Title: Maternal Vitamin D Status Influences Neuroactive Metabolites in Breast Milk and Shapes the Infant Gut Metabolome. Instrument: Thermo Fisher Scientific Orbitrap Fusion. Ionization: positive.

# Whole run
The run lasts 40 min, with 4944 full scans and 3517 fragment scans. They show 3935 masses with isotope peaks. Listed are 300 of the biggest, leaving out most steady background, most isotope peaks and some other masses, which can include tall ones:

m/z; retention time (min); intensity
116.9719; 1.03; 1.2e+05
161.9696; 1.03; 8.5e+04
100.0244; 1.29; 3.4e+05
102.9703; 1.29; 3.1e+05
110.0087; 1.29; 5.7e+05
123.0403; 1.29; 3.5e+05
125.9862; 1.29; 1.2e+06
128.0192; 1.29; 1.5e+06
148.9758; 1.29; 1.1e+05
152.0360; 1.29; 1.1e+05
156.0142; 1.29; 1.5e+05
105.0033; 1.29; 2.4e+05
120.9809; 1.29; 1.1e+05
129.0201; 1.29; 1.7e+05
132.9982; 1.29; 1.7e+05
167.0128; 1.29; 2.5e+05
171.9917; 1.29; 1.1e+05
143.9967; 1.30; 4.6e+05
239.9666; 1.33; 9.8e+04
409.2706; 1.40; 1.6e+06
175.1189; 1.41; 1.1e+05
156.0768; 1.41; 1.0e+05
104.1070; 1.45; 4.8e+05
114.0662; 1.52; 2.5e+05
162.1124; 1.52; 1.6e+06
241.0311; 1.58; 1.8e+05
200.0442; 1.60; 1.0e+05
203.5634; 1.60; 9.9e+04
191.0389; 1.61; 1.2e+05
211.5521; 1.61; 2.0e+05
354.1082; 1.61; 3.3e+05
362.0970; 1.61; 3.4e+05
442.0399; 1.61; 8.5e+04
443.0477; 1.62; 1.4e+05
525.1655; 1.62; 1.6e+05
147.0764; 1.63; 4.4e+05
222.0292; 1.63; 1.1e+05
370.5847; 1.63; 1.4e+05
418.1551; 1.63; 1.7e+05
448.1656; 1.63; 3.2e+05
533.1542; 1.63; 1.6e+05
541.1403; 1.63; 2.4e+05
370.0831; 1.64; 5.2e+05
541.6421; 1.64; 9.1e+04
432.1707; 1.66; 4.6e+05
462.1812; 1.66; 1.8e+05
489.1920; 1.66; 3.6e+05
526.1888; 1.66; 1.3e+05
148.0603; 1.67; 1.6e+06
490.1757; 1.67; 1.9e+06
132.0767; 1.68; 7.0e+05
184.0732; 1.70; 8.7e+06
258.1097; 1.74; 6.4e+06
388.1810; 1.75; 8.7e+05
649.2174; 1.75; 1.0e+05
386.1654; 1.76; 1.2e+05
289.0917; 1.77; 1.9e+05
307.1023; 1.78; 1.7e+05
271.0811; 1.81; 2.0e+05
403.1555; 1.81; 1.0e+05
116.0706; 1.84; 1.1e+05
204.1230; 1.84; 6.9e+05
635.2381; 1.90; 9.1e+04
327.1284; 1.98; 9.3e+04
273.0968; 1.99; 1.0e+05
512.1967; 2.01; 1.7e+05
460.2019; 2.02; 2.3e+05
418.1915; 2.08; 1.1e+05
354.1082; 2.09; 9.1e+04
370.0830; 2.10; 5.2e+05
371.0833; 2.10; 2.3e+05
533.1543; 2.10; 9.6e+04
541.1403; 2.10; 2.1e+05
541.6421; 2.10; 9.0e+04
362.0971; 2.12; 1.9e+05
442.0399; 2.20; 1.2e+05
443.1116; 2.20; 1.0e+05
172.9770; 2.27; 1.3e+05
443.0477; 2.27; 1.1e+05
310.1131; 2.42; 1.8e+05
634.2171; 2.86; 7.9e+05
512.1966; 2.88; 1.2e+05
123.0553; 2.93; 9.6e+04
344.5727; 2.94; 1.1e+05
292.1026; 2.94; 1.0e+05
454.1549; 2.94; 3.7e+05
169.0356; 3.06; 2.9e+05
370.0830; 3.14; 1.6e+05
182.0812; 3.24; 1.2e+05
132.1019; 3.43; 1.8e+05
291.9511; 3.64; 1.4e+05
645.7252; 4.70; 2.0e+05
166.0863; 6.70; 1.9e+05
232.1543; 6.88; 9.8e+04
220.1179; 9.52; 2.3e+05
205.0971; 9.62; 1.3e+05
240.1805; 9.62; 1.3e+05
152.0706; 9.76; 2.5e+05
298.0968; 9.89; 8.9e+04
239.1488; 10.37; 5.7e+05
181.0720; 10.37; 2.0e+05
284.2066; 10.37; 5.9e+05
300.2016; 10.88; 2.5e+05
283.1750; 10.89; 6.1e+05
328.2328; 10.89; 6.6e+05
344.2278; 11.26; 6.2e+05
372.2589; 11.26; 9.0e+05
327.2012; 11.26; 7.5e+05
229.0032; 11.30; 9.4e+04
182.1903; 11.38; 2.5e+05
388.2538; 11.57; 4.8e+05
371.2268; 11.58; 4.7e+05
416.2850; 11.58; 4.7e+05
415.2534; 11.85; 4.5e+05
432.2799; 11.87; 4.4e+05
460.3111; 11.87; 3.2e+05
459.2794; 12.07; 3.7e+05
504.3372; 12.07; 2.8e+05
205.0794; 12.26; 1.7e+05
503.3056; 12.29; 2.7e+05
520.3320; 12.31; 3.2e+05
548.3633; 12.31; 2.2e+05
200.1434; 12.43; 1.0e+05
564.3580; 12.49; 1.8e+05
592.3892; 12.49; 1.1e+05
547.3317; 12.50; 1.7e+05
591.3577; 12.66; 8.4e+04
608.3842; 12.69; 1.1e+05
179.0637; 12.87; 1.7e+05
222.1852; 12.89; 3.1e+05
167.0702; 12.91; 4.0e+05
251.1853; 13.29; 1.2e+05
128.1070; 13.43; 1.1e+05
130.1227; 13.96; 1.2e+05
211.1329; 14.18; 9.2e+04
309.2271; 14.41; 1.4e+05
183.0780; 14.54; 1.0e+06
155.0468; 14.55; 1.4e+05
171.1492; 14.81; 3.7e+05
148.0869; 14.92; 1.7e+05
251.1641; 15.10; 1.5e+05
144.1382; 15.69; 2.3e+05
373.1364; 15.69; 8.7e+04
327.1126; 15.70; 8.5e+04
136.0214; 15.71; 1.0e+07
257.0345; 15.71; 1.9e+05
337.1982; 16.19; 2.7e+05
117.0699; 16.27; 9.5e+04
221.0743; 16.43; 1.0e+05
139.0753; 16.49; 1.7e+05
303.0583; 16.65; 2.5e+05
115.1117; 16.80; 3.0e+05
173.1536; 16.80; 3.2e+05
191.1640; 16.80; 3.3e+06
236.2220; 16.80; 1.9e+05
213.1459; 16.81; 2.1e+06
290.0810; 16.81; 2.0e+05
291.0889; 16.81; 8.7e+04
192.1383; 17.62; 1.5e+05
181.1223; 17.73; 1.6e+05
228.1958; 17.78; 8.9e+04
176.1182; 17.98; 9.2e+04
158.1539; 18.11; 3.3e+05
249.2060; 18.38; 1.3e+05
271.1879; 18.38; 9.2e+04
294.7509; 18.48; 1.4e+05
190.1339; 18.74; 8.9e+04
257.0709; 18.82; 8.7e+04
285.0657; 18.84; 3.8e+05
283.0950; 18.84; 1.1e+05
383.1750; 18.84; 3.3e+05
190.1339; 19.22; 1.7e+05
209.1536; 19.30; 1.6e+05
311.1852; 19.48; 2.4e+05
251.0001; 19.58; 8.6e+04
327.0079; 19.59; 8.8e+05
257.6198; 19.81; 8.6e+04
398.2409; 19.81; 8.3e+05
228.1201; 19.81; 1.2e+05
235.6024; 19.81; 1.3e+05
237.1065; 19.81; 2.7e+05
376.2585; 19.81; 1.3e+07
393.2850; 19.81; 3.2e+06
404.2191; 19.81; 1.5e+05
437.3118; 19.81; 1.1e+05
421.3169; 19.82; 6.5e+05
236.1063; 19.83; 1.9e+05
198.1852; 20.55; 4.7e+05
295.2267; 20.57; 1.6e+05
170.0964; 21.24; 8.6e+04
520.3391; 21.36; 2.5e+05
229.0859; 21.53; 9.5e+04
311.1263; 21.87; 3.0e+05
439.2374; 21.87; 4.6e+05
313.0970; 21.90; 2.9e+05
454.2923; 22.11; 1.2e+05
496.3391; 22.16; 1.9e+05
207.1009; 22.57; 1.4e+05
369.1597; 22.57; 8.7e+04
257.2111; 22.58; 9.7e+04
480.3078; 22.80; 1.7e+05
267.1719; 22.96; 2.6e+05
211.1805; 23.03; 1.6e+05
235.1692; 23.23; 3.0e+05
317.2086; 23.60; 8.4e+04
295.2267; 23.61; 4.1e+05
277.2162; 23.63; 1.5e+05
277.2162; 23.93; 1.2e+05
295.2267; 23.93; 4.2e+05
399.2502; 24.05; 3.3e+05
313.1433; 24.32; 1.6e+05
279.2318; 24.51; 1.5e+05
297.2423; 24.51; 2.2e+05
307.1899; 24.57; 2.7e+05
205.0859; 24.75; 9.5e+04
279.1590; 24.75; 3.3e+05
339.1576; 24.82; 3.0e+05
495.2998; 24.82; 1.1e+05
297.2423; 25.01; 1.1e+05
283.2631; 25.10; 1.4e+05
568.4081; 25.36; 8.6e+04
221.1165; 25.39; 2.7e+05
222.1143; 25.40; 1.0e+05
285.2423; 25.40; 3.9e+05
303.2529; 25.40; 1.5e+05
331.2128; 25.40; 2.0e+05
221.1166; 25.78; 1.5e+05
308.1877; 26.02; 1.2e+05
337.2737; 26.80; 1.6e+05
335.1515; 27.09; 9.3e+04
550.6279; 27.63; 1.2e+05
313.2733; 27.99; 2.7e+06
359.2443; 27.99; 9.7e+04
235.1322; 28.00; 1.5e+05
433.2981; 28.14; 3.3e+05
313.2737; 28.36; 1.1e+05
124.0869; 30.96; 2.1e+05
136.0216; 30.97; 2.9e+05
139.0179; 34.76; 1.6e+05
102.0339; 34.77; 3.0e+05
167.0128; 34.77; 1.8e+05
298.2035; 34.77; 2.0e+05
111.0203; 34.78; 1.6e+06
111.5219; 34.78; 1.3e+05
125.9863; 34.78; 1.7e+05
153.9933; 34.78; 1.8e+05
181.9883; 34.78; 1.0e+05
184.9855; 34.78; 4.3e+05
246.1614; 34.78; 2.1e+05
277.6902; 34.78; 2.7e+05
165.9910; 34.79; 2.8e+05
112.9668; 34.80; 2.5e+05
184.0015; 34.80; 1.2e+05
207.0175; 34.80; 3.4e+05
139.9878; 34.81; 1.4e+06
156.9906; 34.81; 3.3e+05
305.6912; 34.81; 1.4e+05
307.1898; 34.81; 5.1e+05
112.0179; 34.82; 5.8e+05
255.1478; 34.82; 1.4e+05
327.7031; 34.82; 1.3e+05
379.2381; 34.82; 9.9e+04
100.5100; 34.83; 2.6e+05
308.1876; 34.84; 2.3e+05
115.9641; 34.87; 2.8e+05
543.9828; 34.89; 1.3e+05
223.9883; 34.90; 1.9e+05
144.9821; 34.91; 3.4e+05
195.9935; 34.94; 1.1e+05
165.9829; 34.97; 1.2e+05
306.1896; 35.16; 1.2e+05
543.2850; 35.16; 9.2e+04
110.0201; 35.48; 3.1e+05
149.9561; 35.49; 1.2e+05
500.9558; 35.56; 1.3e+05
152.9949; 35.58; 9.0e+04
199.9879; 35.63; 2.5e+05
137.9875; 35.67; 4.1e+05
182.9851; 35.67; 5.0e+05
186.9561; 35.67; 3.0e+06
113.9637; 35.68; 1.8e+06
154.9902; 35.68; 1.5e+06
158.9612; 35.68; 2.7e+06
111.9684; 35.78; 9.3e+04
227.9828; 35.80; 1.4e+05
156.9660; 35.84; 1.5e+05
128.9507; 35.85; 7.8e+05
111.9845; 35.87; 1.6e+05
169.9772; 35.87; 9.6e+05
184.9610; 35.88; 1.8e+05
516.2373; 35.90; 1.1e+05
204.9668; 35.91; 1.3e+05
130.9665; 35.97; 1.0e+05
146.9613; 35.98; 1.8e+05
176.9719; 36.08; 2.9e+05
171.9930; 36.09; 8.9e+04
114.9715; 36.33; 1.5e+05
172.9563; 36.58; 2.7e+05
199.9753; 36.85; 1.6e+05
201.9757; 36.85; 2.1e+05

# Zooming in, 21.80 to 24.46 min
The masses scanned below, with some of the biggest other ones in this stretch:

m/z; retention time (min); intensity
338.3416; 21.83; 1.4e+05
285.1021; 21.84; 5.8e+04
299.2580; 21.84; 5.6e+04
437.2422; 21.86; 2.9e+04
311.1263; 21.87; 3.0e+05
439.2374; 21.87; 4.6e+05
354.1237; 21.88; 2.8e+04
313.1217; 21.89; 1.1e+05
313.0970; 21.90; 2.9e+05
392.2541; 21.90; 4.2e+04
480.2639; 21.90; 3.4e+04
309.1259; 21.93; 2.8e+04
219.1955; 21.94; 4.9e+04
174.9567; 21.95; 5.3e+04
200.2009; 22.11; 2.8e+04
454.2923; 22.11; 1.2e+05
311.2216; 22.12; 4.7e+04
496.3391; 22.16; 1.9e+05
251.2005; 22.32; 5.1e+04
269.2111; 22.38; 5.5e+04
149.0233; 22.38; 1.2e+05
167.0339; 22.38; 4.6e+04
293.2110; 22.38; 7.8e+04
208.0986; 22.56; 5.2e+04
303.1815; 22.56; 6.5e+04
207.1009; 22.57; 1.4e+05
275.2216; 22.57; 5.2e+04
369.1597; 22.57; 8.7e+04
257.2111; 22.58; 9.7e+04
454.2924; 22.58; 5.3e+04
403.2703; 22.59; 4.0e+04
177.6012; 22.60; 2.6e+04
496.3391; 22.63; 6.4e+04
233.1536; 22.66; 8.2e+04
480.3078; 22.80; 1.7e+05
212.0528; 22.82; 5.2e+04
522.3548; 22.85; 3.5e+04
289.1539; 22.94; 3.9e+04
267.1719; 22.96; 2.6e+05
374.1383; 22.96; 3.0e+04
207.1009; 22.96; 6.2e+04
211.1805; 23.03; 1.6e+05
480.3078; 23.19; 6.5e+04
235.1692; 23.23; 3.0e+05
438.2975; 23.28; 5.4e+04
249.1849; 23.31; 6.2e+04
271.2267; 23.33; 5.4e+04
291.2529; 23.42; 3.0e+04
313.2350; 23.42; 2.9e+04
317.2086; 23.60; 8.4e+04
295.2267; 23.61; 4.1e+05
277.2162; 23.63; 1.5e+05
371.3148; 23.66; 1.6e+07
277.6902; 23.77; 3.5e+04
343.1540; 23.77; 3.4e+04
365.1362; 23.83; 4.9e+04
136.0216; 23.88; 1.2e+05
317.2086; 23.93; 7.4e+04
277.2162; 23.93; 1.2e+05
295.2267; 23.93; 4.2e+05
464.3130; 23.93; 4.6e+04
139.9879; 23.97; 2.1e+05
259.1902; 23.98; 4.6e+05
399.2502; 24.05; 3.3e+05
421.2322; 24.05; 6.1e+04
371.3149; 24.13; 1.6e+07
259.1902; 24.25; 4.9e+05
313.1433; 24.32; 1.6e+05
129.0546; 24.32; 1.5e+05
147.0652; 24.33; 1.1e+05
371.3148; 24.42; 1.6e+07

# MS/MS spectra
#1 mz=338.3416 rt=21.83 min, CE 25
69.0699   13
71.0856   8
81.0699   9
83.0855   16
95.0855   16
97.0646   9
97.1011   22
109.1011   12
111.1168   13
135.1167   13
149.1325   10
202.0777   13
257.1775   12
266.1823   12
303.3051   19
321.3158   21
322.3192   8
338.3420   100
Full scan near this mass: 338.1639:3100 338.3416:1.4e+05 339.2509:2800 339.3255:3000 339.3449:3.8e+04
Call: [M+H]+ of FA 22:1 amide, C22H43NO. Estimated probability 0.91.
Assigned peaks:
  69.0699 = C5H9+
  71.0856 = C5H11+
  81.0699 = C6H9+
  83.0855 = C6H11+
  95.0855 = C7H11+
  97.0646 = C6H9O+
  97.1011 = C7H13+
  109.1011 = C8H13+
  111.1168 = C8H15+
  135.1167 = C10H15+
  149.1325 = C11H17+
  303.3051 = C22H39+ (loss of H2O + NH3)
  321.3158 = C22H41O+ (loss of NH3)
  338.3420 = precursor

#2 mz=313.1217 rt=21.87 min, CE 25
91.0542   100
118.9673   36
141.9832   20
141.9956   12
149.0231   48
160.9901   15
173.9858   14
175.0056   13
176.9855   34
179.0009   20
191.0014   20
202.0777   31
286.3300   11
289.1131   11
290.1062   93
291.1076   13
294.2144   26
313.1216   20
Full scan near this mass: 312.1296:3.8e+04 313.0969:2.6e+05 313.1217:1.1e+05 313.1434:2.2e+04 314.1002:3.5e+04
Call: Low-mass fragments fit 91.0542 C7H7+. Commonly read as 91.0542 (benzyl or tropylium), though other structures fit. No confident formula. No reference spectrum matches. The spectrum may be mixed.

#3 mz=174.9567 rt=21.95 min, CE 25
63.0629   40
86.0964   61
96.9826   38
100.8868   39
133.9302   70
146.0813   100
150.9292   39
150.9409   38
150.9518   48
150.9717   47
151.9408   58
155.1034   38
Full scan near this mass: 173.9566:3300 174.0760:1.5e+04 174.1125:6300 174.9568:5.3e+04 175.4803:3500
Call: Likely inorganic or metal-containing ion. Estimated probability 0.65.

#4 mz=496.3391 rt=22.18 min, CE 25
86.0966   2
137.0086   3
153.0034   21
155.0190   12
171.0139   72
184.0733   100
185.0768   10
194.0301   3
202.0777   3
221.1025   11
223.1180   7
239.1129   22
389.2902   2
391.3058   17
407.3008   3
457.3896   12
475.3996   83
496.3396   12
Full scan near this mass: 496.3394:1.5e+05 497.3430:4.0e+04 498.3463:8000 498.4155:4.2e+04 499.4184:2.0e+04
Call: The ion is C24H51NO7P+.

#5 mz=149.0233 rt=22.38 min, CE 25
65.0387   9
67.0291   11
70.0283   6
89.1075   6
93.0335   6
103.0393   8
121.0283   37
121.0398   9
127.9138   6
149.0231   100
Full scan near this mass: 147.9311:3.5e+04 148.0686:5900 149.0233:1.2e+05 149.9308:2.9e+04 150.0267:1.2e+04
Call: The ion is C8H5O3+. May be an in-source fragment. Estimated probability 1.00.
Assigned peaks:
  65.0387 = C5H5+ (loss of C3O3)
  93.0335 = C6H5O+ (loss of C2O2)
  121.0283 = C7H5O2+ (loss of CO)
  149.0231 = precursor

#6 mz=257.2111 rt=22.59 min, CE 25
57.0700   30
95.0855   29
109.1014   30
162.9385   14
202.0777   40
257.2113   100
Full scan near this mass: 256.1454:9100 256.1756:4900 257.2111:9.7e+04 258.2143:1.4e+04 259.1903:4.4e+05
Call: Tentative composition C15H29O3+. Estimated probability 0.60.
Assigned peaks:
  57.0700 = C4H9+
  95.0855 = C7H11+ (loss of C8H18O3)
  109.1014 = C8H13+ (loss of C7H16O3)
  257.2113 = precursor

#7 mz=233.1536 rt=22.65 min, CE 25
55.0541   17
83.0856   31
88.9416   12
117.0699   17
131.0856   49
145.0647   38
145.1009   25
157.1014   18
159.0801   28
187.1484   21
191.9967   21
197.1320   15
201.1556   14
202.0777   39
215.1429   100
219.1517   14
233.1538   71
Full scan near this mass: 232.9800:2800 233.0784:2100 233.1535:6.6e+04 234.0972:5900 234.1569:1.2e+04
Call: Likely formula C15H20O2 ([M+H]+, ion C15H21O2+). Estimated probability 0.96.
Assigned peaks:
  55.0541 = C4H7+ (loss of C11H14O2)
  83.0856 = C6H11+ (loss of C9H10O2)
  117.0699 = C9H9+ (loss of C6H12O2)
  131.0856 = C10H11+ (loss of C5H10O2)
  145.0647 = C10H9O+ (loss of C5H12O)
  145.1009 = C11H13+ (loss of C4H8O2)
  157.1014 = C12H13+ (loss of C3H8O2)
  159.0801 = C11H11O+ (loss of C4H10O)
  187.1484 = C14H19+ (loss of CH2O2)
  197.1320 = C15H17+ (loss of 2 H2O)
  215.1429 = C15H19O+ (loss of H2O)
  233.1538 = precursor

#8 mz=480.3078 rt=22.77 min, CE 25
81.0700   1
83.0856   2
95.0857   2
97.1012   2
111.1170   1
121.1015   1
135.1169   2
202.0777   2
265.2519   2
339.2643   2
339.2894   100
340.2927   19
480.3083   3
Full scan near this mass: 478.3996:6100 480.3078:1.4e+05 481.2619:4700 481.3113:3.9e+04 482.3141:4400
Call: lysophosphatidylethanolamine; LPE 18:1; C23H46NO7P; [M+H]+.
Assigned peaks:
  339.2894 = C21H39O3+ (loss of C2H8NO4P)
  480.3083 = precursor

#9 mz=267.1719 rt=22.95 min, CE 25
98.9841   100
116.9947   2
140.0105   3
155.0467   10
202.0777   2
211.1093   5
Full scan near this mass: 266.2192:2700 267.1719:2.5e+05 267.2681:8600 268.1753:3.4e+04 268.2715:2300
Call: Tributyl phosphate, CCCCOP(=O)(OCCCC)OCCCC or a close isomer (C12H27O4P, [M+H]+). Estimated probability 0.91. Class: Organic phosphoric acids and derivatives.
Assigned peaks:
  98.9841 = H4O4P+ (loss of C12H24)
  155.0467 = C4H12O4P+ (loss of C8H16)
  211.1093 = C8H20O4P+ (loss of C4H8)
Chance of each structure for C12H27O4P [M+H]+:
  46% Tributyl phosphate, CCCCOP(=O)(OCCCC)OCCCC
  54% none of these

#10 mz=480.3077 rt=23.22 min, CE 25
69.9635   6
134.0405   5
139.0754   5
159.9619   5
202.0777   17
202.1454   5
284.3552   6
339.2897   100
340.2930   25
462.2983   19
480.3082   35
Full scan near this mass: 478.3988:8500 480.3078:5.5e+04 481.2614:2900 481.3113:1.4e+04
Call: lysophosphatidylethanolamine; LPE 18:1; C23H46NO7P; [M+H]+. Double-bond position and branching are not determined.
Assigned peaks:
  139.0754 = C8H11O2+
  339.2897 = C21H39O3+ (loss of C2H8NO4P)
  462.2983 = C23H45NO6P+ (loss of H2O)
  480.3082 = precursor

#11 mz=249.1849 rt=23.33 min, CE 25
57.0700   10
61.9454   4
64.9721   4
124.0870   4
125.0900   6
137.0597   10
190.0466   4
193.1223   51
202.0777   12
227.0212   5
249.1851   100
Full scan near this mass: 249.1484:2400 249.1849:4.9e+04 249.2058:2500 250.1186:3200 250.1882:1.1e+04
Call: Tentative composition C16H25O2+. A better scan would help confirm this. Estimated probability 0.89.
Assigned peaks:
  57.0700 = C4H9+ (loss of C12H16O2)
  137.0597 = C8H9O2+ (loss of C8H16)
  193.1223 = C12H17O2+ (loss of C4H8)
  249.1851 = precursor
Chance of each structure for C16H24O2 [M+H]+:
  34% 3',5'-Bis(tert-butyl)-4'-hydroxyacetophenone, CC(=O)c1cc(C(C)(C)C)c(O)c(C(C)(C)C)c1
  7% 2,2-dimethyl-6-pentyl-3,4-dihydrochromen-7-ol, CCCCCc1cc2c(cc1O)OC(C)(C)CC2
  59% none of these

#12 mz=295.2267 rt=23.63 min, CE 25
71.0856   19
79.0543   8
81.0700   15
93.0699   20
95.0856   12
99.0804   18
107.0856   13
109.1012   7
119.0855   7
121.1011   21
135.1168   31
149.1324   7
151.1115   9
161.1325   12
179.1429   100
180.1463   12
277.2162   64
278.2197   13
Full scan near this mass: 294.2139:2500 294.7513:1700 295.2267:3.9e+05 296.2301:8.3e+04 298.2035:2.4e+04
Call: [M+H]+ of FA 18:3;O, C18H30O3; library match, given at the level the spectrum supports. The places of the oxygens and of any double bond are not determined. Compound class: fatty acid.
Assigned peaks:
  71.0856 = C5H11+
  79.0543 = C6H7+
  81.0700 = C6H9+
  93.0699 = C7H9+
  95.0856 = C7H11+
  99.0804 = C6H11O+ (loss of C12H20O2)
  107.0856 = C8H11+ (loss of C10H20O3)
  109.1012 = C8H13+ (loss of C10H18O3)
  119.0855 = C9H11+ (loss of C9H20O3)
  121.1011 = C9H13+ (loss of C9H18O3)
  135.1168 = C10H15+ (loss of C8H16O3)
  149.1324 = C11H17+ (loss of C7H14O3)
  151.1115 = C10H15O+ (loss of C8H16O2)
  161.1325 = C12H17+ (loss of C6H14O3)
  179.1429 = C12H19O+ (loss of C6H12O2)
  277.2162 = C18H29O2+ (loss of H2O)

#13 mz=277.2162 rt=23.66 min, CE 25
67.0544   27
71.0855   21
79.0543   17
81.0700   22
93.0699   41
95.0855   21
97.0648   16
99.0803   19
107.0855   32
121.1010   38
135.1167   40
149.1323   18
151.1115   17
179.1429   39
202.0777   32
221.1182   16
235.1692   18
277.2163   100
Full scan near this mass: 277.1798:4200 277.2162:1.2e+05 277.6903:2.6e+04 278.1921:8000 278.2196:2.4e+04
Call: Comes out with scan 12, and together they fit one molecule, C18H30O3, as [M+H]+ there and [M+H-H2O]+ here. The ion is then C18H29O2+.
Assigned peaks:
  67.0544 = C5H7+
  71.0855 = C5H11+
  79.0543 = C6H7+ (loss of C12H22O2)
  81.0700 = C6H9+ (loss of C12H20O2)
  93.0699 = C7H9+ (loss of C11H20O2)
  95.0855 = C7H11+ (loss of C11H18O2)
  97.0648 = C6H9O+ (loss of C12H20O)
  99.0803 = C6H11O+ (loss of C12H18O)
  107.0855 = C8H11+ (loss of C10H18O2)
  121.1010 = C9H13+ (loss of C9H16O2)
  135.1167 = C10H15+ (loss of C8H14O2)
  149.1323 = C11H17+ (loss of C7H12O2)
  151.1115 = C10H15O+ (loss of C8H14O)
  179.1429 = C12H19O+ (loss of C6H10O)
  235.1692 = C15H23O2+ (loss of C3H6)
  277.2163 = precursor

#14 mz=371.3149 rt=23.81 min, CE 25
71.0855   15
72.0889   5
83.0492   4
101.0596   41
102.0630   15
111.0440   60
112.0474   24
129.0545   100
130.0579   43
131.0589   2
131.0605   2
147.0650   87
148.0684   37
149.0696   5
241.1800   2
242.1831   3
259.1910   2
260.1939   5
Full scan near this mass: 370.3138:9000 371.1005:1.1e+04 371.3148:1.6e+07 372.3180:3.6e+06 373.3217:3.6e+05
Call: [M+H]+ of C22H42O4; best candidate, uncertain: Di(2-ethylhexyl) adipate, CCCCC(CC)COC(=O)CCCCC(=O)OCC(CC)CCCC. Estimated probability 0.69. Class: Fatty Acyls.
Assigned peaks:
  71.0855 = C5H11+
  101.0596 = C5H9O2+
  111.0440 = C6H7O2+
  129.0545 = C6H9O3+
  147.0650 = C6H11O4+
Chance of each structure for C22H42O4 [M+H]+:
  69% Di(2-ethylhexyl) adipate, CCCCC(CC)COC(=O)CCCCC(=O)OCC(CC)CCCC
  31% none of these

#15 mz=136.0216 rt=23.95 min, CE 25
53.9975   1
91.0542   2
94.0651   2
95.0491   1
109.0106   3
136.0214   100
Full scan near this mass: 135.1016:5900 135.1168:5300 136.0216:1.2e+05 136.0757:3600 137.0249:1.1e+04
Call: The ion is C7H6NS+.

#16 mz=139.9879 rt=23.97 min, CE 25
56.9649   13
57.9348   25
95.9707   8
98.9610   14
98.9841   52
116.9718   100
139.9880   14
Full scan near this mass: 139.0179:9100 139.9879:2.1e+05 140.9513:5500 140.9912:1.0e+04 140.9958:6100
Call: Likely inorganic or metal-containing ion. Estimated probability 0.80.

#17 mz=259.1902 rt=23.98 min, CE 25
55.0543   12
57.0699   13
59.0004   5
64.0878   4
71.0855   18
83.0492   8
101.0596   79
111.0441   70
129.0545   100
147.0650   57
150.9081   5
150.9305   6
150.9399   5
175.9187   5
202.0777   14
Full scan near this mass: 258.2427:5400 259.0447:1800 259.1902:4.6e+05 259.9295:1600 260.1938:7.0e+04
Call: Likely Mono(2-ethylhexyl) adipate, CCCCC(CC)COC(=O)CCCCC(=O)O or a close isomer (C14H26O4, [M+H]+). Estimated probability 0.82. Class: Fatty Acyls.
Assigned peaks:
  55.0543 = C4H7+
  57.0699 = C4H9+
  71.0855 = C5H11+ (loss of C9H16O4)
  83.0492 = C5H7O+ (loss of C9H20O3)
  101.0596 = C5H9O2+ (loss of C9H18O2)
  111.0441 = C6H7O2+
  129.0545 = C6H9O3+ (loss of C8H18O)
  147.0650 = C6H11O4+ (loss of C8H16)
Chance of each structure for C14H26O4 [M+H]+:
  20% Mono(2-ethylhexyl) adipate, CCCCC(CC)COC(=O)CCCCC(=O)O
  4% Diisobutyl adipate, CC(C)COC(=O)CCCCC(=O)OCC(C)C
  76% none of these

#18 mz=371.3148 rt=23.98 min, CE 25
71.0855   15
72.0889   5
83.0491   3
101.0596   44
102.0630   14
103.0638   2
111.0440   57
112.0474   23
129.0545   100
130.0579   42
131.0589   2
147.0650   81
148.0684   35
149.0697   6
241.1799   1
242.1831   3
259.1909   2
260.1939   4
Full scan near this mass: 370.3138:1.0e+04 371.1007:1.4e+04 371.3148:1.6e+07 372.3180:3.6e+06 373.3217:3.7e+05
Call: [M+H]+ of C22H42O4; best candidate, uncertain: Di(2-ethylhexyl) adipate, CCCCC(CC)COC(=O)CCCCC(=O)OCC(CC)CCCC. Estimated probability 0.69. Class: Fatty Acyls.
Assigned peaks:
  71.0855 = C5H11+
  101.0596 = C5H9O2+
  111.0440 = C6H7O2+
  129.0545 = C6H9O3+
  147.0650 = C6H11O4+
Chance of each structure for C22H42O4 [M+H]+:
  69% Di(2-ethylhexyl) adipate, CCCCC(CC)COC(=O)CCCCC(=O)OCC(CC)CCCC
  31% none of these

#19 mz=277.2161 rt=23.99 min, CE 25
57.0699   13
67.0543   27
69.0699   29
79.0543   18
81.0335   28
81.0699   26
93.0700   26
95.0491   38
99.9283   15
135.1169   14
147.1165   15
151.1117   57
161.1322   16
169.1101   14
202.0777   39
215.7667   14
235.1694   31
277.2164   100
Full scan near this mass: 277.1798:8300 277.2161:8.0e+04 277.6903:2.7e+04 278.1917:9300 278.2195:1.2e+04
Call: Tentatively the lipid FA 18:4 (C18H28O2, [M+H]+). Estimated probability 0.62.
Assigned peaks:
  57.0699 = C4H9+
  67.0543 = C5H7+
  69.0699 = C5H9+
  79.0543 = C6H7+ (loss of C12H22O2)
  81.0335 = C5H5O+ (loss of C13H24O)
  81.0699 = C6H9+ (loss of C12H20O2)
  93.0700 = C7H9+ (loss of C11H20O2)
  95.0491 = C6H7O+ (loss of C12H22O)
  135.1169 = C10H15+ (loss of C8H14O2)
  147.1165 = C11H15+ (loss of C7H14O2)
  151.1117 = C10H15O+ (loss of C8H14O)
  161.1322 = C12H17+ (loss of C6H12O2)
  235.1694 = C15H23O2+ (loss of C3H6)
  277.2164 = precursor

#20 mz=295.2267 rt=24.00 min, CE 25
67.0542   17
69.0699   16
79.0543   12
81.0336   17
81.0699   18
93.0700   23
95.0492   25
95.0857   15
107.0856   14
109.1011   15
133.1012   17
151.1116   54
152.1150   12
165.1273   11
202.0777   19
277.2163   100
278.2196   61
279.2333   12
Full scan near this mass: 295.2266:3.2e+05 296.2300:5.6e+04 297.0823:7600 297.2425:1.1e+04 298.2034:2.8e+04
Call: Tentatively the lipid FA 18:3;O (C18H30O3, [M+H]+). Estimated probability 0.53.
Assigned peaks:
  67.0542 = C5H7+
  69.0699 = C5H9+
  79.0543 = C6H7+
  81.0336 = C5H5O+
  81.0699 = C6H9+
  93.0700 = C7H9+
  95.0492 = C6H7O+
  95.0857 = C7H11+
  107.0856 = C8H11+ (loss of C10H20O3)
  109.1011 = C8H13+ (loss of C10H18O3)
  133.1012 = C10H13+ (loss of C8H18O3)
  151.1116 = C10H15O+ (loss of C8H16O2)
  165.1273 = C11H17O+ (loss of C7H14O2)
  277.2163 = C18H29O2+ (loss of H2O)

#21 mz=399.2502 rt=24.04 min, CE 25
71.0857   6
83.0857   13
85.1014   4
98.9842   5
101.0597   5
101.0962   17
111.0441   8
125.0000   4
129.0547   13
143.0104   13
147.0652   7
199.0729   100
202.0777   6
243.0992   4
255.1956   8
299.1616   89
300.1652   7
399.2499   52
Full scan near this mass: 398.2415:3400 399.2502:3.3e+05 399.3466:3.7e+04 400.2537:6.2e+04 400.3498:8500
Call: [M+H]+, C18H39O7P, CCCCOCCOP(=O)(OCCOCCCC)OCCOCCCC, Tri(butoxyethyl)phosphate [level 2]. (Organic acids and derivatives / Organic phosphoric acids and derivatives).
Assigned peaks:
  83.0857 = C6H11+
  98.9842 = H4O4P+
  101.0962 = C6H13O+
  125.0000 = C2H6O4P+
  143.0104 = C2H8O5P+
  199.0729 = C6H16O5P+
  243.0992 = C8H20O6P+ (loss of C10H20O)
  299.1616 = C12H28O6P+ (loss of C6H12O)
  399.2499 = precursor

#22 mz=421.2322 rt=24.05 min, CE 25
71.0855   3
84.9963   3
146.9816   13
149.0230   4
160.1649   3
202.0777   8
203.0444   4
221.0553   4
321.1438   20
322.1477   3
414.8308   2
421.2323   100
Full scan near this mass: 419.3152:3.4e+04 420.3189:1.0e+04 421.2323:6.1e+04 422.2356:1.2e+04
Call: Comes out with scan 21, and the two masses fit one molecule, C18H39O7P, as [M+H]+ there and [M+Na]+ here. [M+Na]+ of C18H39O7P, probably Tri(butoxyethyl)phosphate, CCCCOCCOP(=O)(OCCOCCCC)OCCOCCCC. Estimated probability 0.75. Class: Organic phosphoric acids and derivatives.
Assigned peaks:
  71.0855 = C5H11+
  146.9816 = C2H5NaO4P+
  203.0444 = C6H13NaO4P+
  221.0553 = C6H15NaO5P+
  321.1438 = C12H27NaO6P+ (loss of C6H12O)
  421.2323 = precursor
Chance of each structure for C18H39O7P [M+Na]+:
  75% Tri(butoxyethyl)phosphate, CCCCOCCOP(=O)(OCCOCCCC)OCCOCCCC
  11% tris[2-(2-methylpropoxy)ethyl] phosphate, CC(C)COCCOP(=O)(OCCOCC(C)C)OCCOCC(C)C
  14% none of these

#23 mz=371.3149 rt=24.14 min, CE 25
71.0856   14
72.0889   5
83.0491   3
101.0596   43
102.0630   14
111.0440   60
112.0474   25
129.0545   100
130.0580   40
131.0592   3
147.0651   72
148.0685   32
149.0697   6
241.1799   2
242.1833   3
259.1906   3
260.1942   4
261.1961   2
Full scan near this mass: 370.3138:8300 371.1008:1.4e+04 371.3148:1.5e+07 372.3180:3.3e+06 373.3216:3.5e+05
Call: [M+H]+ of C22H42O4; best candidate, uncertain: Di(2-ethylhexyl) adipate, CCCCC(CC)COC(=O)CCCCC(=O)OCC(CC)CCCC. Estimated probability 0.69. Class: Fatty Acyls.
Assigned peaks:
  71.0856 = C5H11+
  101.0596 = C5H9O2+
  111.0440 = C6H7O2+
  129.0545 = C6H9O3+
  147.0651 = C6H11O4+
Chance of each structure for C22H42O4 [M+H]+:
  69% Di(2-ethylhexyl) adipate, CCCCC(CC)COC(=O)CCCCC(=O)OCC(CC)CCCC
  31% none of these

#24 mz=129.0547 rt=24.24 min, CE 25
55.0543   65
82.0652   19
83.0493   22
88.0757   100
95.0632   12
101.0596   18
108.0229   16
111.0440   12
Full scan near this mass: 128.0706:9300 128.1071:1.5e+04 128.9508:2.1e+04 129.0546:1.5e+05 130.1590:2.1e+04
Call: The ion is C6H9O3+. May be an in-source fragment.

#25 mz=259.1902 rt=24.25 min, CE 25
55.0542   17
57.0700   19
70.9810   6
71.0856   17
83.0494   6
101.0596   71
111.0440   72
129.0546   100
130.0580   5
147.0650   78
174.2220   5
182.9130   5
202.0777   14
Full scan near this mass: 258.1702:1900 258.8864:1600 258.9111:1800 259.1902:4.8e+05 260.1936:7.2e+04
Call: Likely Mono(2-ethylhexyl) adipate, CCCCC(CC)COC(=O)CCCCC(=O)O or a close isomer (C14H26O4, [M+H]+). Estimated probability 0.83. Class: Fatty Acyls.
Assigned peaks:
  55.0542 = C4H7+
  57.0700 = C4H9+
  71.0856 = C5H11+ (loss of C9H16O4)
  83.0494 = C5H7O+ (loss of C9H20O3)
  101.0596 = C5H9O2+ (loss of C9H18O2)
  111.0440 = C6H7O2+
  129.0546 = C6H9O3+ (loss of C8H18O)
  147.0650 = C6H11O4+ (loss of C8H16)
Chance of each structure for C14H26O4 [M+H]+:
  20% Mono(2-ethylhexyl) adipate, CCCCC(CC)COC(=O)CCCCC(=O)O
  4% Diisobutyl adipate, CC(C)COC(=O)CCCCC(=O)OCC(C)C
  76% none of these

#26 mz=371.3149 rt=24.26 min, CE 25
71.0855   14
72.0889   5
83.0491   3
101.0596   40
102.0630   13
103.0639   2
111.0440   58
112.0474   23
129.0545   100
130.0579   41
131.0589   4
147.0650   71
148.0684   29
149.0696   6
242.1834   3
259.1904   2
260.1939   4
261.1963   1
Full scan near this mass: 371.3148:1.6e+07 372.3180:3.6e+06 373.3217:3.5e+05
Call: [M+H]+ of C22H42O4; best candidate, uncertain: Di(2-ethylhexyl) adipate, CCCCC(CC)COC(=O)CCCCC(=O)OCC(CC)CCCC. Estimated probability 0.69. Class: Fatty Acyls.
Assigned peaks:
  71.0855 = C5H11+
  101.0596 = C5H9O2+
  111.0440 = C6H7O2+
  129.0545 = C6H9O3+
  147.0650 = C6H11O4+
Chance of each structure for C22H42O4 [M+H]+:
  69% Di(2-ethylhexyl) adipate, CCCCC(CC)COC(=O)CCCCC(=O)OCC(CC)CCCC
  31% none of these

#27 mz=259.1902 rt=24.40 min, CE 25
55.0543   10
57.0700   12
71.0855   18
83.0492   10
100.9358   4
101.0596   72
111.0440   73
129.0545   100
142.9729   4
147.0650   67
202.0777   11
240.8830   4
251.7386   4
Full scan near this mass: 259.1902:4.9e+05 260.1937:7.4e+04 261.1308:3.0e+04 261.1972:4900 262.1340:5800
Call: Likely Mono(2-ethylhexyl) adipate, CCCCC(CC)COC(=O)CCCCC(=O)O or a close isomer (C14H26O4, [M+H]+). Estimated probability 0.83. Class: Fatty Acyls.
Assigned peaks:
  55.0543 = C4H7+
  57.0700 = C4H9+
  71.0855 = C5H11+ (loss of C9H16O4)
  83.0492 = C5H7O+ (loss of C9H20O3)
  101.0596 = C5H9O2+ (loss of C9H18O2)
  111.0440 = C6H7O2+
  129.0545 = C6H9O3+ (loss of C8H18O)
  147.0650 = C6H11O4+ (loss of C8H16)
Chance of each structure for C14H26O4 [M+H]+:
  20% Mono(2-ethylhexyl) adipate, CCCCC(CC)COC(=O)CCCCC(=O)O
  4% Diisobutyl adipate, CC(C)COC(=O)CCCCC(=O)OCC(C)C
  76% none of these

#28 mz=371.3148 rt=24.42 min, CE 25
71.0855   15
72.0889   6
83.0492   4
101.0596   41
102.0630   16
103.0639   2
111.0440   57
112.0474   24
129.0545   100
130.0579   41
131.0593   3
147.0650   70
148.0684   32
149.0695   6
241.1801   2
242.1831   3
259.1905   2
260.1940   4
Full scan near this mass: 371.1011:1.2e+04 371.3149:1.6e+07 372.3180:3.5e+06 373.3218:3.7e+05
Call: [M+H]+ of C22H42O4; best candidate, uncertain: Di(2-ethylhexyl) adipate, CCCCC(CC)COC(=O)CCCCC(=O)OCC(CC)CCCC. Estimated probability 0.69. Class: Fatty Acyls.
Assigned peaks:
  71.0855 = C5H11+
  101.0596 = C5H9O2+
  111.0440 = C6H7O2+
  129.0545 = C6H9O3+
  147.0650 = C6H11O4+
Chance of each structure for C22H42O4 [M+H]+:
  69% Di(2-ethylhexyl) adipate, CCCCC(CC)COC(=O)CCCCC(=O)OCC(CC)CCCC
  31% none of these

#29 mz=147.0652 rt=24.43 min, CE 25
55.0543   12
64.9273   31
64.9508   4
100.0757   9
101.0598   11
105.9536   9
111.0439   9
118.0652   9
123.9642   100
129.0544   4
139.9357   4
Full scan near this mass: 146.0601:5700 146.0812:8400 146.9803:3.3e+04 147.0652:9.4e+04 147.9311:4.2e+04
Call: The ion is C6H11O4+. Much of the strong signal is not assigned to this ion.

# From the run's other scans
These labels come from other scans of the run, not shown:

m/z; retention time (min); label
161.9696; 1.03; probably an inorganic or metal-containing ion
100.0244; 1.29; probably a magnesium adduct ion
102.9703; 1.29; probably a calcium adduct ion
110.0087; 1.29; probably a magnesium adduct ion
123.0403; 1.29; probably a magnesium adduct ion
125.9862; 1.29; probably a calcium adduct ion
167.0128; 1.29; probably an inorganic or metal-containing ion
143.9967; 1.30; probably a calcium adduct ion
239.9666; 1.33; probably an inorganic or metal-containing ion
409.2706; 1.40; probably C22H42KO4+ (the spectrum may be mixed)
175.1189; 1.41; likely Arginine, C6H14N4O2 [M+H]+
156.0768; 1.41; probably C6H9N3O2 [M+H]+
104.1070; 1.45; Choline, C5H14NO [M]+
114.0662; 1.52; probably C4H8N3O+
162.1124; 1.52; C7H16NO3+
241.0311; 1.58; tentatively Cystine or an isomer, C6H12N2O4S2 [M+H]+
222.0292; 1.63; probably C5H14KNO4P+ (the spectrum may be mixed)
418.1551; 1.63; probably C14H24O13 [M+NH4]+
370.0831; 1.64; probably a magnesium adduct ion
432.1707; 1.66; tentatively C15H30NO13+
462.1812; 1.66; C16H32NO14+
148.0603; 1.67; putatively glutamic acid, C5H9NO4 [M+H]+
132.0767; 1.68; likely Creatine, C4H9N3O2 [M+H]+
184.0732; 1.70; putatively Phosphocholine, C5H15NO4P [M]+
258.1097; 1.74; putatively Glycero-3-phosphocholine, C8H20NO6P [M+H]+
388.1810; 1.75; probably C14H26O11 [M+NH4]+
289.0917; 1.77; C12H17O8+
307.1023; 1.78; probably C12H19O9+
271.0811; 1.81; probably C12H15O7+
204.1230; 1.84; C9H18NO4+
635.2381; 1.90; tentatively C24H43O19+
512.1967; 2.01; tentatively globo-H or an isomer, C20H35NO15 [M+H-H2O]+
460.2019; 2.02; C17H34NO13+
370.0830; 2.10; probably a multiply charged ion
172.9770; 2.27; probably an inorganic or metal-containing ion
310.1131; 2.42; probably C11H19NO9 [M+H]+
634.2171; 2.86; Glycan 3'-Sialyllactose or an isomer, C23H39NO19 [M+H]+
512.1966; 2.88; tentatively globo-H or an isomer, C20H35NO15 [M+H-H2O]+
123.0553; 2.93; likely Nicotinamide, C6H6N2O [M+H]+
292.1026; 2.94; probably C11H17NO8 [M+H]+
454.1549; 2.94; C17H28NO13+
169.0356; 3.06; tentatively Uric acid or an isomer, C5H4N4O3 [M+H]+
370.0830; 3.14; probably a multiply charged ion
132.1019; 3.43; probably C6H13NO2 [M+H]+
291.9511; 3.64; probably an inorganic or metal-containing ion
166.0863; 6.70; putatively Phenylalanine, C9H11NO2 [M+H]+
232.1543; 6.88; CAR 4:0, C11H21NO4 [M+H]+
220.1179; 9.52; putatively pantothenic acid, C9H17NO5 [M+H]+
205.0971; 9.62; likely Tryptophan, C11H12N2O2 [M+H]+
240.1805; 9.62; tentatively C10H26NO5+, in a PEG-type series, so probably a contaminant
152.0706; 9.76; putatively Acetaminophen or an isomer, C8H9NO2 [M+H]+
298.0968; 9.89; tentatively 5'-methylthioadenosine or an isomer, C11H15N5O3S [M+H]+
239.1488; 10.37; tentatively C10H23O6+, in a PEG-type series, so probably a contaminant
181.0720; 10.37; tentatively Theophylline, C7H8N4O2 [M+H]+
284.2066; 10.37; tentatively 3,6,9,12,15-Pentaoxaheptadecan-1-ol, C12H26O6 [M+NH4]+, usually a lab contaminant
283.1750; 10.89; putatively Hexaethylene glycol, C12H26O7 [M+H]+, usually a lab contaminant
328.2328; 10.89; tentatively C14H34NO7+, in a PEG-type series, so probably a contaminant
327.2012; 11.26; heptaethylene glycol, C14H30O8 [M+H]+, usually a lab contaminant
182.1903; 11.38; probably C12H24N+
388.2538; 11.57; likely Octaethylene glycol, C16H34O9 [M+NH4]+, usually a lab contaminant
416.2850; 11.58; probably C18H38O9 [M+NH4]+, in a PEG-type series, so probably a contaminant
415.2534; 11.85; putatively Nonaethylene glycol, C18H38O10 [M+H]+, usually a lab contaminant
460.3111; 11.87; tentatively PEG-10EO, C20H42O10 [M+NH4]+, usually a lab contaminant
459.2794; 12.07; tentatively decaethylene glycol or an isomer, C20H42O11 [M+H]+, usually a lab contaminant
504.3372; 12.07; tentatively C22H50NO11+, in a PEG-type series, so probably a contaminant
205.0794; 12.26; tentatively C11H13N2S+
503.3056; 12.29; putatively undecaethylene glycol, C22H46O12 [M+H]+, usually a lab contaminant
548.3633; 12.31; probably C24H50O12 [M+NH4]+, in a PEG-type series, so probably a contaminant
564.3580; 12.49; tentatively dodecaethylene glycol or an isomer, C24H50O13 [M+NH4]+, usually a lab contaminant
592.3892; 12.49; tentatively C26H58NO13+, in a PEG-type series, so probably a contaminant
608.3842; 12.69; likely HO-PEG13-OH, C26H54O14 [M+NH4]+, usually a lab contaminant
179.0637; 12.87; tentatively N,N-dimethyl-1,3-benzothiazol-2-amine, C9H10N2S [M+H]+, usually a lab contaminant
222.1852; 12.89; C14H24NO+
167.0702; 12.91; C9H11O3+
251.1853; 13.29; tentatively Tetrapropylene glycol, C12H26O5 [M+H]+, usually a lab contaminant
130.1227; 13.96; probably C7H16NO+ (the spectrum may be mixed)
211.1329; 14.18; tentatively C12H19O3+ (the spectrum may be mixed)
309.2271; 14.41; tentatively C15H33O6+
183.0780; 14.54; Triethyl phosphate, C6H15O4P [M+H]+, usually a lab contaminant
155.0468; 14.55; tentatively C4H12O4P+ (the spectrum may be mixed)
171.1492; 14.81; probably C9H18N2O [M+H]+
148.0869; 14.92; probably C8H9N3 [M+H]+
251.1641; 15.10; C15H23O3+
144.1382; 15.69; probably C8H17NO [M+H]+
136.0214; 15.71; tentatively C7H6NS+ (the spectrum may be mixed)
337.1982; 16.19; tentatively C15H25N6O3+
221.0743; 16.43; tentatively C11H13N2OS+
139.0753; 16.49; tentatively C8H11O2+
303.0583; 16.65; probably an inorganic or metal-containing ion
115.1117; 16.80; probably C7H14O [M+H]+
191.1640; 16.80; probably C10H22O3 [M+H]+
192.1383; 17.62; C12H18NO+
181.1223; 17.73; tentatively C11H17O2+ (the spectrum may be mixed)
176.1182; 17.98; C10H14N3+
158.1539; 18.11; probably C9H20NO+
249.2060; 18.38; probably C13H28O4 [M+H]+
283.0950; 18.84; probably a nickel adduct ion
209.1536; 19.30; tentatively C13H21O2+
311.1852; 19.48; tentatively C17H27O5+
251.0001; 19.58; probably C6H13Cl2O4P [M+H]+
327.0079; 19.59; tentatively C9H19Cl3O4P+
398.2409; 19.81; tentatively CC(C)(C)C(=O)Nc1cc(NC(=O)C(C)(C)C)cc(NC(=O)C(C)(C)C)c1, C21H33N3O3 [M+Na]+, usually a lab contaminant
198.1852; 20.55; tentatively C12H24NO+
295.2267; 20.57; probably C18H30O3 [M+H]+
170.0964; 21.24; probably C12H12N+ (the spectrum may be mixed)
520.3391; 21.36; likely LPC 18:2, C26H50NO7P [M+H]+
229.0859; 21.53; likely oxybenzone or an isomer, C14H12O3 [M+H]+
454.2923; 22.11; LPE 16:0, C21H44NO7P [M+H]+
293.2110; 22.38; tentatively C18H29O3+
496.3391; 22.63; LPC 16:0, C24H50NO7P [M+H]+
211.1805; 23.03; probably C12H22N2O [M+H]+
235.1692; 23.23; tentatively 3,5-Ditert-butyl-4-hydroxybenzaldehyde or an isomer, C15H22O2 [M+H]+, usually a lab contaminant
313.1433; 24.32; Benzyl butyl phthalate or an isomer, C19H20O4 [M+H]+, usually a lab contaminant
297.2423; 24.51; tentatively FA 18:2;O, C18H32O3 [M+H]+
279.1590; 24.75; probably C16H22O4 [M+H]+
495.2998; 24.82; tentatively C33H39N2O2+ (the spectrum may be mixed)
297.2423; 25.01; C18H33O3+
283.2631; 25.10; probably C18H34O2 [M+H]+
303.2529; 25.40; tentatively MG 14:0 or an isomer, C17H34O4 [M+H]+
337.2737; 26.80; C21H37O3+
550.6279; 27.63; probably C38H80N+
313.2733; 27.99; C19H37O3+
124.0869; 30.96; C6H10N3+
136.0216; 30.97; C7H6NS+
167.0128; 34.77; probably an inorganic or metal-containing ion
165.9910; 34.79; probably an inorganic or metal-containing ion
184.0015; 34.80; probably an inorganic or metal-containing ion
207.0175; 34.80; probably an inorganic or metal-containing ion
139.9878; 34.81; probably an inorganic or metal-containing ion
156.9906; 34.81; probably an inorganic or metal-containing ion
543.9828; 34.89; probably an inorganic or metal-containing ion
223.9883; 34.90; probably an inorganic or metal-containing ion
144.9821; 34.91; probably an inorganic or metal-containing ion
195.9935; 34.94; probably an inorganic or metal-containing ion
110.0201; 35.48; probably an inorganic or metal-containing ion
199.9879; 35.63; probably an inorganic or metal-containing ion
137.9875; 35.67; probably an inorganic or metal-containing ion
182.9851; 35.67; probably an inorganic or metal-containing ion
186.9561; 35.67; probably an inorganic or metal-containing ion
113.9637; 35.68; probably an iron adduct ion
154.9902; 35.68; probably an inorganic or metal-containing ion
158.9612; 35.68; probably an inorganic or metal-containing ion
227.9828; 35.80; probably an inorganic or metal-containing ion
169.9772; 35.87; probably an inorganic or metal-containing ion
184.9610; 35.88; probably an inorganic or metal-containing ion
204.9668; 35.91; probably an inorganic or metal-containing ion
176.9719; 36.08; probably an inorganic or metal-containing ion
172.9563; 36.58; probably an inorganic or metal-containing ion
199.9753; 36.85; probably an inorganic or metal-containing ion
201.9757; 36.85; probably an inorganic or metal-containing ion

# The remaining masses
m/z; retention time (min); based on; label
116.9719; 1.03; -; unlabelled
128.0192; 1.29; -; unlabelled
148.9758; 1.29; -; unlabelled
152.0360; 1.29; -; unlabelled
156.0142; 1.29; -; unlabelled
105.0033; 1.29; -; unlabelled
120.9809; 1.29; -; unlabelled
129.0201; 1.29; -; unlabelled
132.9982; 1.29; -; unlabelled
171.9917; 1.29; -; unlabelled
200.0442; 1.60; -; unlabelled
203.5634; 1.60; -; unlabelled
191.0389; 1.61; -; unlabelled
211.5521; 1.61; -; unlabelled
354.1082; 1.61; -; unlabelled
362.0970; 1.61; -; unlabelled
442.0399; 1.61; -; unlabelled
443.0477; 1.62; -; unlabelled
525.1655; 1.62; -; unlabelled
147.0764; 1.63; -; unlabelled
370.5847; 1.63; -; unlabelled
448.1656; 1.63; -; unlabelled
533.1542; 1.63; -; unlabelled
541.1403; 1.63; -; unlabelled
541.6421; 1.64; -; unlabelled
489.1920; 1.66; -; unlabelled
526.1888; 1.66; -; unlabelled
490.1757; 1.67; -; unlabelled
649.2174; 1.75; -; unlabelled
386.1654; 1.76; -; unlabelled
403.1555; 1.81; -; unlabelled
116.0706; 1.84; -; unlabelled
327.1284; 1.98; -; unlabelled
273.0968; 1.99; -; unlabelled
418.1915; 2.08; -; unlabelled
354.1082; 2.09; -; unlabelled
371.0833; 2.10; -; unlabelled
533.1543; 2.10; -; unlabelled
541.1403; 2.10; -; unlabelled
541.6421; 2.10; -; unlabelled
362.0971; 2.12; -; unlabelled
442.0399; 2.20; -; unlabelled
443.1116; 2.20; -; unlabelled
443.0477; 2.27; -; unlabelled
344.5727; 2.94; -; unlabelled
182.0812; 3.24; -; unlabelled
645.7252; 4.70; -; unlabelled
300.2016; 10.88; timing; probably [M+NH4]+ of the molecule that gives 283.1750 (putatively Hexaethylene glycol), usually a lab contaminant
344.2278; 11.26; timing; probably [M+NH4]+ of the molecule that gives 327.2012 (heptaethylene glycol), usually a lab contaminant
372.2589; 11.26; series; likely a PEG-type polymer or detergent, one of a series with steps of C2H4O
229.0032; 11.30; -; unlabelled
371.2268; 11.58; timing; probably [M+H]+ of the molecule that gives 388.2538 (likely Octaethylene glycol), usually a lab contaminant
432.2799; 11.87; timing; probably [M+NH4]+ of the molecule that gives 415.2534 (putatively Nonaethylene glycol), usually a lab contaminant
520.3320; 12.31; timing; probably [M+NH4]+ of the molecule that gives 503.3056 (putatively undecaethylene glycol), usually a lab contaminant
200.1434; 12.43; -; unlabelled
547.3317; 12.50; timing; probably [M+H]+ of the molecule that gives 564.3580 (tentatively dodecaethylene glycol or an isomer), usually a lab contaminant
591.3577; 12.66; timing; probably [M+H]+ of the molecule that gives 608.3842 (likely HO-PEG13-OH), usually a lab contaminant
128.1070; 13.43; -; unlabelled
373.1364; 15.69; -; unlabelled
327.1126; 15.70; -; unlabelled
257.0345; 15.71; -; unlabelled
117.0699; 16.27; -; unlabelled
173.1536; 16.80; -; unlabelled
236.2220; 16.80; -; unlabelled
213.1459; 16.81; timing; probably [M+Na]+ of the molecule that gives 191.1640 (C10H22O3)
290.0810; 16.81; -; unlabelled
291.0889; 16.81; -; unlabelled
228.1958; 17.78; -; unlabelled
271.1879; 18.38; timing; probably [M+Na]+ of the molecule that gives 249.2060 (C13H28O4)
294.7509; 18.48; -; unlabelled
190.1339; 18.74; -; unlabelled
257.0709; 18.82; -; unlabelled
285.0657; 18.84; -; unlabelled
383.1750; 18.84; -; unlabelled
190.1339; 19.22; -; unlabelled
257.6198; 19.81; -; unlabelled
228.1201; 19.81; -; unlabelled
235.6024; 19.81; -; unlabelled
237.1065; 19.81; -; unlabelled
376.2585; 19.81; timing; probably [M+H]+ of the molecule that gives 398.2409 (C21H33N3O3), usually a lab contaminant
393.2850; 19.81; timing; probably [M+NH4]+ of the molecule that gives 398.2409 (C21H33N3O3), usually a lab contaminant
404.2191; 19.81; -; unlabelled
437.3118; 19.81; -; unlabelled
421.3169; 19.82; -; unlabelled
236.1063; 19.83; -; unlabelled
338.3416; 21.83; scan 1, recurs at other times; FA 22:1 amide, C22H43NO [M+H]+, usually a lab contaminant (perhaps background, or a peak's tail)
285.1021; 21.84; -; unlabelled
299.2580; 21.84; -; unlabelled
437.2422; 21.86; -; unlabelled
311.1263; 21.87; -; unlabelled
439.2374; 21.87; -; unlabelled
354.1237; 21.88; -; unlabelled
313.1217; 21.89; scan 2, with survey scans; probably an isotope peak of 311.1263
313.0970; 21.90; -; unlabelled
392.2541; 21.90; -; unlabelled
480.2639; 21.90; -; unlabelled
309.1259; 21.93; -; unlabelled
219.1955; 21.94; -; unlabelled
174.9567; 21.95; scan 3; probably an inorganic or metal-containing ion
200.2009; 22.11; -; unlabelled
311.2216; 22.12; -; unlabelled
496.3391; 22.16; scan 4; probably C24H51NO7P+
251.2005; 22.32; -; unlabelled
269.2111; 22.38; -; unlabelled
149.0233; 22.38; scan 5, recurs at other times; C8H5O3+ (perhaps background, or a peak's tail)
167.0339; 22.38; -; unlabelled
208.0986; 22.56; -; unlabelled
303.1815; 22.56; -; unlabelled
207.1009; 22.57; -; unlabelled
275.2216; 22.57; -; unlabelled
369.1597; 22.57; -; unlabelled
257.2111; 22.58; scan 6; tentatively C15H29O3+
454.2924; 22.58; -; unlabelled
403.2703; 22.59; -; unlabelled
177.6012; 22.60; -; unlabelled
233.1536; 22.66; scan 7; probably C15H20O2 [M+H]+
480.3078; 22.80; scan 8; LPE 18:1, C23H46NO7P [M+H]+
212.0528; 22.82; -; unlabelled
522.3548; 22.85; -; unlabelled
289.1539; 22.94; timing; probably [M+Na]+ of the molecule that gives 267.1719 (Tributyl phosphate or an isomer), usually a lab contaminant
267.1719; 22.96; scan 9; Tributyl phosphate or an isomer, C12H27O4P [M+H]+, usually a lab contaminant
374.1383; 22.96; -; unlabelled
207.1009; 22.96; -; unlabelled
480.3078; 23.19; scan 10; LPE 18:1, C23H46NO7P [M+H]+
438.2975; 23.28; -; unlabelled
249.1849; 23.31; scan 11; tentatively C16H25O2+
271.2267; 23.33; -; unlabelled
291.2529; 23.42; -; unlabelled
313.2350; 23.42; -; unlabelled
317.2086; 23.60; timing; probably [M+Na]+ of the molecule that gives 295.2267 (putatively FA 18:3;O)
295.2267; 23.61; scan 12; putatively FA 18:3;O, C18H30O3 [M+H]+
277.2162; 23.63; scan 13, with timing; probably [M+H-H2O]+ of the molecule that gives 295.2267 (putatively FA 18:3;O)
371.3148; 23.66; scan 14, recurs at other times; tentatively Di(2-ethylhexyl) adipate, C22H42O4 [M+H]+, usually a lab contaminant (perhaps background, or a peak's tail)
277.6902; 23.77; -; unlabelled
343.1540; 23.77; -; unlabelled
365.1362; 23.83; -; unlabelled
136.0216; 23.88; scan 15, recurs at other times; probably C7H6NS+ (perhaps background, or a peak's tail)
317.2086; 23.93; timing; probably [M+Na]+ of the molecule that gives 295.2267 (tentatively FA 18:3;O)
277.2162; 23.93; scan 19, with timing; tentatively FA 18:4, C18H28O2 [M+H]+, though it may just be [M+H-H2O]+ of the molecule that gives 295.2267 (tentatively FA 18:3;O)
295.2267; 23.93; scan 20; tentatively FA 18:3;O, C18H30O3 [M+H]+
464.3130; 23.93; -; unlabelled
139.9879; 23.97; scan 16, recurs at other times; probably an inorganic or metal-containing ion (perhaps background, or a peak's tail)
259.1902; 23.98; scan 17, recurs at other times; likely Mono(2-ethylhexyl) adipate or an isomer, C14H26O4 [M+H]+, usually a lab contaminant (perhaps background, or a peak's tail)
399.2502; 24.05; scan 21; putatively Tri(butoxyethyl)phosphate, C18H39O7P [M+H]+, usually a lab contaminant
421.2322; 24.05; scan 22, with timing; probably [M+Na]+ of the molecule that gives 399.2502 (putatively Tri(butoxyethyl)phosphate), usually a lab contaminant
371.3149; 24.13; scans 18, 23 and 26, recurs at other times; tentatively Di(2-ethylhexyl) adipate, C22H42O4 [M+H]+, usually a lab contaminant (perhaps background, or a peak's tail)
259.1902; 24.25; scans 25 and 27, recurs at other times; likely Mono(2-ethylhexyl) adipate or an isomer, C14H26O4 [M+H]+, usually a lab contaminant (perhaps background, or a peak's tail)
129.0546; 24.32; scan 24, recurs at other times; probably C6H9O3+ (perhaps background, or a peak's tail)
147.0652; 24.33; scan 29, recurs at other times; probably C6H11O4+ (the spectrum may be mixed) (perhaps background, or a peak's tail)
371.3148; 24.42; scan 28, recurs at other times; tentatively Di(2-ethylhexyl) adipate, C22H42O4 [M+H]+, usually a lab contaminant (perhaps background, or a peak's tail)
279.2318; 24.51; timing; probably [M+H-H2O]+ of the molecule that gives 297.2423 (tentatively FA 18:2;O)
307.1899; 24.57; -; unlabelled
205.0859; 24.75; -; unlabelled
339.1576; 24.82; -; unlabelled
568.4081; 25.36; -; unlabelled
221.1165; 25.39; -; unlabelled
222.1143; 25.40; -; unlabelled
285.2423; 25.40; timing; probably [M+H-H2O]+ of the molecule that gives 303.2529 (tentatively MG 14:0 or an isomer)
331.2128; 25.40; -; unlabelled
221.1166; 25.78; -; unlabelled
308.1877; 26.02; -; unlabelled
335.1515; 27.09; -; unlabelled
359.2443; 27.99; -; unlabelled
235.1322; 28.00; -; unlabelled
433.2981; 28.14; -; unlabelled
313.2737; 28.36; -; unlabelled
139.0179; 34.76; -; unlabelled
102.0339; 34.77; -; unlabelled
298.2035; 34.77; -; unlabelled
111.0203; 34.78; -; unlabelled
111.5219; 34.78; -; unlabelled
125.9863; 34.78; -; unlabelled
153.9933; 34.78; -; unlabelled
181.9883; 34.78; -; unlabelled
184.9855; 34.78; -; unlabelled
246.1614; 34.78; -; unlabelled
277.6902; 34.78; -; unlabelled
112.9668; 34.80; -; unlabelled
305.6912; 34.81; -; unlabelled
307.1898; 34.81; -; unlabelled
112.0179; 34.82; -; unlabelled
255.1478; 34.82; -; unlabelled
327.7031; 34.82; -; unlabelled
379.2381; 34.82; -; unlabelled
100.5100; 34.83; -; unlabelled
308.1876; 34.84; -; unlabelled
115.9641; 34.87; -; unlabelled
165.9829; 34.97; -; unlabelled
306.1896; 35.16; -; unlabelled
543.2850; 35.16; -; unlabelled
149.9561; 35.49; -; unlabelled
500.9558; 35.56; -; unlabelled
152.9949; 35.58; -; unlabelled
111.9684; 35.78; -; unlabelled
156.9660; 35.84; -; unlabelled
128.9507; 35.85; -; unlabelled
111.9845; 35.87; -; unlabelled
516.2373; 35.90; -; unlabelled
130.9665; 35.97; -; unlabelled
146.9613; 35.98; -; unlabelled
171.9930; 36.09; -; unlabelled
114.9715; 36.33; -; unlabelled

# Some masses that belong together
- At 10.89 min, 2 masses probably come from one molecule, putatively Hexaethylene glycol (C12H26O7), usually a lab contaminant: 283.1750 [M+H]+ and 300.2016 [M+NH4]+.
- At 11.26 min, 2 masses probably come from one molecule, heptaethylene glycol (C14H30O8), usually a lab contaminant: 327.2012 [M+H]+ and 344.2278 [M+NH4]+.
- At 11.57 min, 2 masses probably come from one molecule, likely Octaethylene glycol (C16H34O9), usually a lab contaminant: 388.2538 [M+NH4]+ and 371.2268 [M+H]+.
- At 11.85 min, 2 masses probably come from one molecule, putatively Nonaethylene glycol (C18H38O10), usually a lab contaminant: 415.2534 [M+H]+ and 432.2799 [M+NH4]+.
- At 12.29 min, 2 masses probably come from one molecule, putatively undecaethylene glycol (C22H46O12), usually a lab contaminant: 503.3056 [M+H]+ and 520.3320 [M+NH4]+.
- At 12.49 min, 2 masses probably come from one molecule, tentatively dodecaethylene glycol or an isomer (C24H50O13), usually a lab contaminant: 564.3580 [M+NH4]+ and 547.3317 [M+H]+.
- At 12.69 min, 2 masses probably come from one molecule, likely HO-PEG13-OH (C26H54O14), usually a lab contaminant: 608.3842 [M+NH4]+ and 591.3577 [M+H]+.
- At 16.80 min, 2 masses probably come from one molecule, C10H22O3: 191.1640 [M+H]+ and 213.1459 [M+Na]+.
- At 18.38 min, 2 masses probably come from one molecule, C13H28O4: 249.2060 [M+H]+ and 271.1879 [M+Na]+.
- At 19.81 min, 3 masses probably come from one molecule, tentatively CC(C)(C)C(=O)Nc1cc(NC(=O)C(C)(C)C)cc(NC(=O)C(C)(C)C)c1 (C21H33N3O3), usually a lab contaminant: 398.2409 [M+Na]+, 376.2585 [M+H]+ and 393.2850 [M+NH4]+.
- At 22.96 min, 2 masses probably come from one molecule, Tributyl phosphate or an isomer (C12H27O4P), usually a lab contaminant: 267.1719 [M+H]+ and 289.1539 [M+Na]+.
- At 23.61 min, 3 masses probably come from one molecule, putatively FA 18:3;O (C18H30O3): 295.2267 [M+H]+, 317.2086 [M+Na]+ and 277.2162 [M+H-H2O]+.
- At 23.93 min, 2 masses probably come from one molecule, tentatively FA 18:3;O (C18H30O3): 295.2267 [M+H]+ and 317.2086 [M+Na]+.
- At 24.05 min, 2 masses probably come from one molecule, putatively Tri(butoxyethyl)phosphate (C18H39O7P), usually a lab contaminant: 399.2502 [M+H]+ and 421.2322 [M+Na]+.
- At 24.51 min, 2 masses probably come from one molecule, tentatively FA 18:2;O (C18H32O3): 297.2423 [M+H]+ and 279.2318 [M+H-H2O]+.
- At 25.40 min, 2 masses probably come from one molecule, tentatively MG 14:0 or an isomer (C17H34O4): 303.2529 [M+H]+ and 285.2423 [M+H-H2O]+.